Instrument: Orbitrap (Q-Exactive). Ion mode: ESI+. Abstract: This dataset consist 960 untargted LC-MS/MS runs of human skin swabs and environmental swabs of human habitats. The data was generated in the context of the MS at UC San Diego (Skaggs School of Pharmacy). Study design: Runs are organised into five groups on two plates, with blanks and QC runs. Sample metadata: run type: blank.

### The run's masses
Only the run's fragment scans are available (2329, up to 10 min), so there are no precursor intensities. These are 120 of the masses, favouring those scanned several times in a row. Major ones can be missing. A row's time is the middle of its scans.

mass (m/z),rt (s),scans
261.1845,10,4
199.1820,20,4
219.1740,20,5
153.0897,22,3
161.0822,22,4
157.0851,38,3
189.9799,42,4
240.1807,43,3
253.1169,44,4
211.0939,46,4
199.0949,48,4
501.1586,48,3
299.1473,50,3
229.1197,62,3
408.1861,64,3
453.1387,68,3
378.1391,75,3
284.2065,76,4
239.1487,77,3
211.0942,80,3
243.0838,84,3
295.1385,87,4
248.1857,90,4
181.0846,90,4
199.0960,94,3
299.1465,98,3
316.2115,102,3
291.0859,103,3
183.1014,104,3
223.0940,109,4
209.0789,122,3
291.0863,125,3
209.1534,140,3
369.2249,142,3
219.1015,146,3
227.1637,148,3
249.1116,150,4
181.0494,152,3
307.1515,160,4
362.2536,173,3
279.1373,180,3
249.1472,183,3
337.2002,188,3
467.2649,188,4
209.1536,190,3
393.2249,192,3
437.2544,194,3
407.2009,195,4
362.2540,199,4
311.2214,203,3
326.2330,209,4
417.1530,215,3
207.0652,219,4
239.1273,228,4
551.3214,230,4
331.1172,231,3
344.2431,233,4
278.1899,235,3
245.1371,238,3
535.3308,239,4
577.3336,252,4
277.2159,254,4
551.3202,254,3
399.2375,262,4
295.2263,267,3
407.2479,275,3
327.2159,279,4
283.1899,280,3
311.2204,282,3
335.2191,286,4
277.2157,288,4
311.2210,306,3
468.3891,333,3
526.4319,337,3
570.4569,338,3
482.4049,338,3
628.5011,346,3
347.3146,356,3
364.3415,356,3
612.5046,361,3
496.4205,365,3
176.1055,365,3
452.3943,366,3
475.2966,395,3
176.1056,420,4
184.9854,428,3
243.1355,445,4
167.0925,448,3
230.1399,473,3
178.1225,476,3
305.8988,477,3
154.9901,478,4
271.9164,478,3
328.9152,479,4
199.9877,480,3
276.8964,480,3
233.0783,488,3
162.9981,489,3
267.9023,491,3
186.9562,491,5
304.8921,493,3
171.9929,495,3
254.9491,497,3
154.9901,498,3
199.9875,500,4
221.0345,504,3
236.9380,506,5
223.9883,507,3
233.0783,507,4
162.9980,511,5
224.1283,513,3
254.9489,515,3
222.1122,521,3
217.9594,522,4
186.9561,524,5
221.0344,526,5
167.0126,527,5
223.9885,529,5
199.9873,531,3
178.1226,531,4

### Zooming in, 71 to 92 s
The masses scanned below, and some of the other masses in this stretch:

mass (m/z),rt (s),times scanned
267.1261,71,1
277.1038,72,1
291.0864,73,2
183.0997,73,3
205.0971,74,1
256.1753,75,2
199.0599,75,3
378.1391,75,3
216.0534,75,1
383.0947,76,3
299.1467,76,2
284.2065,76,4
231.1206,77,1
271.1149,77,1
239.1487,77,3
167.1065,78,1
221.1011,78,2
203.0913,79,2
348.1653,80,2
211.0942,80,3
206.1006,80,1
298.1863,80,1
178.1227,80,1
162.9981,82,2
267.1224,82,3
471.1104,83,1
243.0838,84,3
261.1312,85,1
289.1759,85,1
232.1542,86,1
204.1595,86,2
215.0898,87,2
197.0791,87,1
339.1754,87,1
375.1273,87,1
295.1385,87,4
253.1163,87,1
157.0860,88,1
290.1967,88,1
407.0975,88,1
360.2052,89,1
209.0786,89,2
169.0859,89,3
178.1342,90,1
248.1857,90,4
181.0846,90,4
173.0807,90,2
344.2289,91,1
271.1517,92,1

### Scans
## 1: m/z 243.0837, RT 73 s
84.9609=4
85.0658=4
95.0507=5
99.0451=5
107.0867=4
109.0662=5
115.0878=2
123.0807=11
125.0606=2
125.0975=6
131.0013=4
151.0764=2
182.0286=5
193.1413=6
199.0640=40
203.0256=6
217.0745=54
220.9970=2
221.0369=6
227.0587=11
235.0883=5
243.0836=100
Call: Ion formula C9H16NaO6+; adduct and structure open. This ion alone may not settle the call.

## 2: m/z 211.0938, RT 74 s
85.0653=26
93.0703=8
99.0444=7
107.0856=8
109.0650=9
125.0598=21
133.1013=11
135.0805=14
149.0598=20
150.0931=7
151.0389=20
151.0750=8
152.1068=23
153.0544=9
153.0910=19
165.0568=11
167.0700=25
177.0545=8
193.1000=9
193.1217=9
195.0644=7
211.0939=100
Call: Ion formula probably C9H16NaO4+. The call may need more than this one scan.

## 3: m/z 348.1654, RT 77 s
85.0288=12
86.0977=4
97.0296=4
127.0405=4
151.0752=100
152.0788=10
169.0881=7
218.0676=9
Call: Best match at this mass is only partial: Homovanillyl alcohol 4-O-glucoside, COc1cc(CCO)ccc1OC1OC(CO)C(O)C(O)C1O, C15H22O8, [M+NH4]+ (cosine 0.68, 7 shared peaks). No formula scored well. Fragments with one fitting formula: 85.0288 C4H5O2+.

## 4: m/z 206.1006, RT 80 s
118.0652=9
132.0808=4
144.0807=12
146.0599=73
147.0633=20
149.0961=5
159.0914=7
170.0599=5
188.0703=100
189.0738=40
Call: Likely Tryptophan, NC(Cc1c[nH]c2ccccc12)C(=O)O (C11H12N2O2, [M+H]+). The selected precursor is its M+1 isotope peak. Confidence 0.78.

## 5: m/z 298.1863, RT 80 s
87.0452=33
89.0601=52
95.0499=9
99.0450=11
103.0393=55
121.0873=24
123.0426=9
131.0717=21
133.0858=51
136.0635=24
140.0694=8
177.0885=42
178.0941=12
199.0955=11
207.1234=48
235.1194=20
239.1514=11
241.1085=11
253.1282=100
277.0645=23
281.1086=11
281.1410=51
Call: Ion C12H28NO7+, likely [M+NH4]+ of C12H24O7; structure open. A better scan would help confirm this. Confidence 0.73.
Peaks: 89.0601 C4H9O2+ | 95.0499 C6H7O+ | 99.0450 C5H7O2+ | 103.0393 C4H7O3+ | 133.0858 C6H13O3+ | 207.1234 C9H19O5+ | 253.1282 C10H21O7+

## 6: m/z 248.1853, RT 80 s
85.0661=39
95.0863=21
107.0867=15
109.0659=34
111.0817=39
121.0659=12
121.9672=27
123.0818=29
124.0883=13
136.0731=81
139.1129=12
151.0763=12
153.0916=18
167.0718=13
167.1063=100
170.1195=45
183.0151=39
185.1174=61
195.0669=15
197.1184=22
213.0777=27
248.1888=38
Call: Ion formula C12H26NO4+; adduct and structure open.

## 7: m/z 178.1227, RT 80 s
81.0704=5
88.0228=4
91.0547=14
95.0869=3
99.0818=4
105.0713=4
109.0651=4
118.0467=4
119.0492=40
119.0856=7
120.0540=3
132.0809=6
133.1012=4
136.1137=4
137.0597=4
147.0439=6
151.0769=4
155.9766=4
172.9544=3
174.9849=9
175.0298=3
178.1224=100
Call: Ion formula C11H16NO+; adduct and structure open. A better scan would help confirm this. Confidence 0.92.
Peaks: 81.0704 C6H9+ | 91.0547 C7H7+ | 109.0651 C7H9O+ | 119.0492 C8H7O+ | 119.0856 C9H11+ | 132.0809 C9H10N+ | 133.1012 C10H13+ | 178.1224 precursor

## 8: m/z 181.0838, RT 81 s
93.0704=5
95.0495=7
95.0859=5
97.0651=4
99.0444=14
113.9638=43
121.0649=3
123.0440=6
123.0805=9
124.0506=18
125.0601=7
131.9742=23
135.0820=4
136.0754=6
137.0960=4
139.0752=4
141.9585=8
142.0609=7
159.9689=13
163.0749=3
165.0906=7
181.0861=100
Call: Ion C10H13O3+, likely [M+H]+ of C10H12O3; structure open.

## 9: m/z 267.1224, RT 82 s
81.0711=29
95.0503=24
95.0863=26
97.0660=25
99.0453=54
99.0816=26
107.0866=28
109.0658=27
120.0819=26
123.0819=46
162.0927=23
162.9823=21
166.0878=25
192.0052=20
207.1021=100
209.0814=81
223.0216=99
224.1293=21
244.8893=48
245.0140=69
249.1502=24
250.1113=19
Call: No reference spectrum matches. No formula scored well. Neutral losses: C2H4O2 to 207.1021. Fragments with one fitting formula: 95.0863 C7H11+.

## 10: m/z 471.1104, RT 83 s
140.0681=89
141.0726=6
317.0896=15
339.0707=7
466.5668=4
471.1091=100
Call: Ion formula probably C18H24NaO13+. This ion alone may not settle the call.

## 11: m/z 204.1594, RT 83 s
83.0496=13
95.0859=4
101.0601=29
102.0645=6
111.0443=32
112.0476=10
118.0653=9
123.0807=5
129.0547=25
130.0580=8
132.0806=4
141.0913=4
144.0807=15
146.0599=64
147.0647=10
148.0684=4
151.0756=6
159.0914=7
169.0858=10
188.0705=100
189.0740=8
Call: Ion formula probably C10H22NO3+. Much of the strong signal is not assigned to this ion.

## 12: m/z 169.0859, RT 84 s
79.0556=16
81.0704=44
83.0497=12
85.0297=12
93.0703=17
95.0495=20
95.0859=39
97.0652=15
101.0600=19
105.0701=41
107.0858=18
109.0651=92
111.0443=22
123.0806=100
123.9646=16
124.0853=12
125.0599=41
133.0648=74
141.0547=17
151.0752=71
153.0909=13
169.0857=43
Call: Ion formula C9H13O3+; adduct and structure open. Confidence 1.00.
Peaks: 81.0704 C6H9+ | 83.0497 C5H7O+ | 93.0703 C7H9+ | 95.0495 C6H7O+ | 95.0859 C7H11+ | 97.0652 C6H9O+ | 101.0600 C5H9O2+ | 105.0701 C8H9+ | 107.0858 C8H11+ | 109.0651 C7H9O+ | 111.0443 C6H7O2+ | 125.0599 C7H9O2+ | 133.0648 C9H9O+ | 141.0547 C7H9O3+ | 151.0752 C9H11O2+ | 169.0857 precursor

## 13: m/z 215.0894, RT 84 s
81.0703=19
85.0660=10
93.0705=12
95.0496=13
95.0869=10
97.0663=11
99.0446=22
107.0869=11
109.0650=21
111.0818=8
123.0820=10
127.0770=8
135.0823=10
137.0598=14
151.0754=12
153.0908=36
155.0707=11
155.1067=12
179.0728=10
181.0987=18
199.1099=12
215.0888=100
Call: Ion formula probably C8H16NaO5+. The call may need more than this one scan.

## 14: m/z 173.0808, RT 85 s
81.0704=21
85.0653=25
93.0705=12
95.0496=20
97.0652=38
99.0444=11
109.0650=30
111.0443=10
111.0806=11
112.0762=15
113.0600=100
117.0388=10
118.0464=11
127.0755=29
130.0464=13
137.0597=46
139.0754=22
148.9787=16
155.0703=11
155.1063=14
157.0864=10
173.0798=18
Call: Ion formula C8H13O4+; adduct and structure open. Confidence 1.00.
Peaks: 81.0704 C6H9+ | 85.0653 C5H9O+ | 93.0705 C7H9+ | 95.0496 C6H7O+ | 97.0652 C6H9O+ | 99.0444 C5H7O2+ | 109.0650 C7H9O+ | 111.0443 C6H7O2+ | 111.0806 C7H11O+ | 113.0600 C6H9O2+ | 127.0755 C7H11O2+ | 137.0597 C8H9O2+ | 155.0703 C8H11O3+ | 173.0798 precursor

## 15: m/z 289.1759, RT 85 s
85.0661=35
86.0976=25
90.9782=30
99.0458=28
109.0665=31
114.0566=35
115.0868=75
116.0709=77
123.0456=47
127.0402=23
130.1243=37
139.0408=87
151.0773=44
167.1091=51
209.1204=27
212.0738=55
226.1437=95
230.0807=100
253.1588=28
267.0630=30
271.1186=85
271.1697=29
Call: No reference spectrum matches. No formula scored well. Neutral losses: C8H13NO5 to 86.0976. Fragments with one fitting formula: 116.0709 C5H10NO2+, 115.0868 C5H11N2O+.

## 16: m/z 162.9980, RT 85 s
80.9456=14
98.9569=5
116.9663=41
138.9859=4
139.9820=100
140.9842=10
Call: Likely inorganic or metal-containing ion. Confidence 0.80.

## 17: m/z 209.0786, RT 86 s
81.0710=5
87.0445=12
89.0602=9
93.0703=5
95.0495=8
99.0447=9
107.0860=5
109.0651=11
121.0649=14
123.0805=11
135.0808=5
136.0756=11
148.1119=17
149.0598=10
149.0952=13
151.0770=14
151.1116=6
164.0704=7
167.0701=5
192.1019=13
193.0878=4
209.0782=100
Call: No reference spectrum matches. No formula scored well. Fragments with one fitting formula: 136.0756 C8H10NO+, 109.0651 C7H9O+, 107.0860 C8H11+, 99.0447 C5H7O2+, 95.0495 C6H7O+, 93.0703 C7H9+, 89.0602 C4H9O2+, 87.0445 C4H7O2+.

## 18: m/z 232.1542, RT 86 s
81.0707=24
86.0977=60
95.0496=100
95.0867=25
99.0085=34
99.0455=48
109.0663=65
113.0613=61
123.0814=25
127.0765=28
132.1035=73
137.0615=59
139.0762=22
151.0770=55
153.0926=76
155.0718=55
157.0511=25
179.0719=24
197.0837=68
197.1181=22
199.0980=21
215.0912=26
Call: Ion formula C11H22NO4+; adduct and structure open.

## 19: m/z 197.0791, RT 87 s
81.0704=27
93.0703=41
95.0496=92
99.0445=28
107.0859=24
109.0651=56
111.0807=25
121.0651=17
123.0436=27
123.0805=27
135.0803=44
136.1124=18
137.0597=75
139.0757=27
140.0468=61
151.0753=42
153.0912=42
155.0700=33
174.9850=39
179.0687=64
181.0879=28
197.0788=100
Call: Ion formula probably C8H14NaO4+. A better scan would help confirm this. Confidence 0.74.
Peaks: 81.0704 C6H9+ | 93.0703 C7H9+ | 95.0496 C6H7O+ | 99.0445 C5H7O2+ | 109.0651 C7H9O+ | 111.0807 C7H11O+ | 121.0651 C8H9O+ | 123.0436 C7H7O2+ | 137.0597 C8H9O2+ | 139.0757 C8H11O2+ | 155.0700 C8H11O3+ | 179.0687 C8H12NaO3+ | 197.0788 precursor

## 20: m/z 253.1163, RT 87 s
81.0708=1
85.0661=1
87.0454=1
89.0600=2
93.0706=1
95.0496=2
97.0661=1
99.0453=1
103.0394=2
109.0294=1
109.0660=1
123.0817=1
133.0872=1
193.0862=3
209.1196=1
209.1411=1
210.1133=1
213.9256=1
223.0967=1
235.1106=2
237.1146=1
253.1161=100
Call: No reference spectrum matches. No formula scored well. Fragments with one fitting formula: 103.0394 C4H7O3+, 95.0496 C6H7O+, 93.0706 C7H9+, 89.0600 C4H9O2+.

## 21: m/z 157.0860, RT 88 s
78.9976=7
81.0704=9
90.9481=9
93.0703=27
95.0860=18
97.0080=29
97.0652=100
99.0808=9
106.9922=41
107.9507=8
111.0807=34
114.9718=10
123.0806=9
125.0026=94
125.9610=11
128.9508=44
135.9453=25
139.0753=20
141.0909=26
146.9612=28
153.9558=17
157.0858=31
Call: Ion formula probably C8H13O3+. A better scan would help confirm this. Much of the strong signal is not assigned to this ion.

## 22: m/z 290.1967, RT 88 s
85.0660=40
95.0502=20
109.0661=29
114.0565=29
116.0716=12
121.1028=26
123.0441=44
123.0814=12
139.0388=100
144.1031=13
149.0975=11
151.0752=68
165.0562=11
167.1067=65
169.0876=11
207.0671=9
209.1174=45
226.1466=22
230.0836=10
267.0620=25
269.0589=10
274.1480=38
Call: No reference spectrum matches. No formula scored well.

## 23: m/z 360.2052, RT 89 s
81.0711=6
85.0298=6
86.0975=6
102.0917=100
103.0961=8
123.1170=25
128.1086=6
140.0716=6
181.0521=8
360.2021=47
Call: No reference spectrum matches. No formula scored well. Fragments with one fitting formula: 123.1170 C9H15+, 102.0917 C5H12NO+.

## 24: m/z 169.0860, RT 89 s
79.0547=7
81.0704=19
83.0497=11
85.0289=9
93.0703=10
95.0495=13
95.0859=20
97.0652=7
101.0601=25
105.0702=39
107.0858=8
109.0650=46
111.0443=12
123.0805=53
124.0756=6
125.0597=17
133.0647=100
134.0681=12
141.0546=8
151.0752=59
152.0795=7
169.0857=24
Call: Ion formula C9H13O3+; adduct and structure open. Confidence 1.00.
Peaks: 79.0547 C6H7+ | 81.0704 C6H9+ | 83.0497 C5H7O+ | 85.0289 C4H5O2+ | 93.0703 C7H9+ | 95.0495 C6H7O+ | 95.0859 C7H11+ | 97.0652 C6H9O+ | 101.0601 C5H9O2+ | 105.0702 C8H9+ | 107.0858 C8H11+ | 109.0650 C7H9O+ | 111.0443 C6H7O2+ | 125.0597 C7H9O2+ | 133.0647 C9H9O+ | 141.0546 C7H9O3+ | 151.0752 C9H11O2+ | 169.0857 precursor

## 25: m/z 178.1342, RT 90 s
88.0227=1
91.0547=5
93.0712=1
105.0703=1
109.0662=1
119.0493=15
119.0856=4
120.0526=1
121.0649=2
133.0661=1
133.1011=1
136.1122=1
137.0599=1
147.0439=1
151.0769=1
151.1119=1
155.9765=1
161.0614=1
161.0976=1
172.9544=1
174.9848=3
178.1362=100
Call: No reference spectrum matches. No formula scored well. Fragments with one fitting formula: 151.1119 C10H15O+, 136.1122 C9H14N+, 133.1011 C10H13+, 121.0649 C8H9O+, 119.0856 C9H11+, 105.0703 C8H9+, 91.0547 C7H7+.

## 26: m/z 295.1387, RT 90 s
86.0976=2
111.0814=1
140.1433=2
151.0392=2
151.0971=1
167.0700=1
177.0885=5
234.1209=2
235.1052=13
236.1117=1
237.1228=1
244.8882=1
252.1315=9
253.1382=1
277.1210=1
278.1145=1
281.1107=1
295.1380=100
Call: Ion formula probably C11H20N4NaO4+. Confidence 0.51.
Peaks: 111.0814 C7H11O+ | 140.1433 C9H18N+ | 151.0392 C8H7O3+ | 167.0700 C9H11O3+ | 177.0885 C9H14NaO2+ | 234.1209 C10H17N3NaO2+ | 235.1052 C10H16N2NaO3+ | 252.1315 C10H19N3NaO3+ | 295.1380 precursor

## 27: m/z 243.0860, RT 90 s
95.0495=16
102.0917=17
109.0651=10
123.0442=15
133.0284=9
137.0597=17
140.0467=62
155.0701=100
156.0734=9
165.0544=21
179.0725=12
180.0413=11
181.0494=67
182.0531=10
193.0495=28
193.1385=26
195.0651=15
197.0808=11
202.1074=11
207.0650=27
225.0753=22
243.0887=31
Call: Ion C11H15O6+, likely [M+H]+ of C11H14O6; structure open. Confidence 0.97. Class: Organooxygen compounds.
Peaks: 95.0495 C6H7O+ | 109.0651 C7H9O+ | 123.0442 C7H7O2+ | 133.0284 C8H5O2+ | 137.0597 C8H9O2+ | 140.0467 C7H8O3+• | 155.0701 C8H11O3+ | 165.0544 C9H9O3+ | 180.0413 C9H8O4+• | 181.0494 C9H9O4+ | 193.0495 C10H9O4+ | 195.0651 C10H11O4+ | 197.0808 C10H13O4+ | 207.0650 C11H11O4+ | 225.0753 C11H13O5+ | 243.0887 precursor
Ranked candidates for C11H14O6 [M+H]+: 2,3-dihydroxy-1-(4-hydroxy-3,5-dimethoxyphenyl)propan-1-one, COc1cc(C(=O)C(O)CO)cc(OC)c1O 0.48 | methyl 2-hydroxy-2-(4-hydroxy-3,5-dimethoxyphenyl)acetate, COC(=O)C(O)c1cc(OC)c(O)c(OC)c1 0.04 | other 0.48

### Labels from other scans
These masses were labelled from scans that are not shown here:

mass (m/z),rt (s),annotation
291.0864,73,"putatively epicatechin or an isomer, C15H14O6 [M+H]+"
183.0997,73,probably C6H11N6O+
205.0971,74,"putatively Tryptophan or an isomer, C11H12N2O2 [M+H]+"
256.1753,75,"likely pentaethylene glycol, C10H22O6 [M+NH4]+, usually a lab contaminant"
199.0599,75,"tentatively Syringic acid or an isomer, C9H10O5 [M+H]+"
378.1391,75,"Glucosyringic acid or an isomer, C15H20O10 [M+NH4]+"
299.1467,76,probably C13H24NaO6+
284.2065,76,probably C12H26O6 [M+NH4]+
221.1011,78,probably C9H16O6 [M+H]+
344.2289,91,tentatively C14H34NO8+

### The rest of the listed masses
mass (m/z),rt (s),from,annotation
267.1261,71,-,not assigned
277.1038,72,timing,"probably [M+K]+ of the molecule that gives 256.1753 (likely pentaethylene glycol), usually a lab contaminant"
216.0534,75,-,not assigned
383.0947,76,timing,probably [M+Na]+ of the molecule that gives 378.1391 (Glucosyringic acid or an isomer)
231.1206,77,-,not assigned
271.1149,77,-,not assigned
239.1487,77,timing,"probably [M+H]+ of the molecule that gives 256.1753 (likely pentaethylene glycol), usually a lab contaminant"
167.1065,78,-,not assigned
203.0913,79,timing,probably [M+H-H2O]+ of the molecule that gives 221.1011 (C9H16O6)
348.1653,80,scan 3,not assigned
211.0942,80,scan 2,tentatively C9H16NaO4+
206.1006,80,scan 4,perhaps an isotope peak of C11H13N2O2+
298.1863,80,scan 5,probably C12H24O7 [M+NH4]+
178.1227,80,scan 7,probably C11H16NO+
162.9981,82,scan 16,probably an inorganic or metal-containing ion
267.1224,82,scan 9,not assigned
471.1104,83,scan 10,tentatively C18H24NaO13+
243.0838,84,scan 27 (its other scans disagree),probably C11H14O6 [M+H]+
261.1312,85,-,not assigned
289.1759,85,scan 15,not assigned
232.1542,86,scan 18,probably C11H22NO4+
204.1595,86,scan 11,tentatively C10H22NO3+ (the spectrum may be mixed)
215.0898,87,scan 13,tentatively C8H16NaO5+
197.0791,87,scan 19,tentatively C8H14NaO4+
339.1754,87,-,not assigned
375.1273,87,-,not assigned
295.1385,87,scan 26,tentatively C11H20N4NaO4+
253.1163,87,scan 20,not assigned
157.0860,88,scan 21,tentatively C8H13O3+ (the spectrum may be mixed)
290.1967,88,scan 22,not assigned
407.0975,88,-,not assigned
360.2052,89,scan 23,not assigned
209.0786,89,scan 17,not assigned
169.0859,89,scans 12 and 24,C9H13O3+
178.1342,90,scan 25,not assigned
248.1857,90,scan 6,probably C12H26NO4+
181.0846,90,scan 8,probably C10H12O3 [M+H]+
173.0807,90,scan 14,C8H13O4+
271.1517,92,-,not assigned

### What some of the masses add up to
- At 75 s, 3 masses probably come from one molecule, likely pentaethylene glycol (C10H22O6), usually a lab contaminant: 256.1753 [M+NH4]+, 239.1487 [M+H]+ and 277.1038 [M+K]+.
- At 75 s, 2 masses probably come from one molecule, Glucosyringic acid or an isomer (C15H20O10): 378.1391 [M+NH4]+ and 383.0947 [M+Na]+.
- At 78 s, 2 masses probably come from one molecule, C9H16O6: 221.1011 [M+H]+ and 203.0913 [M+H-H2O]+.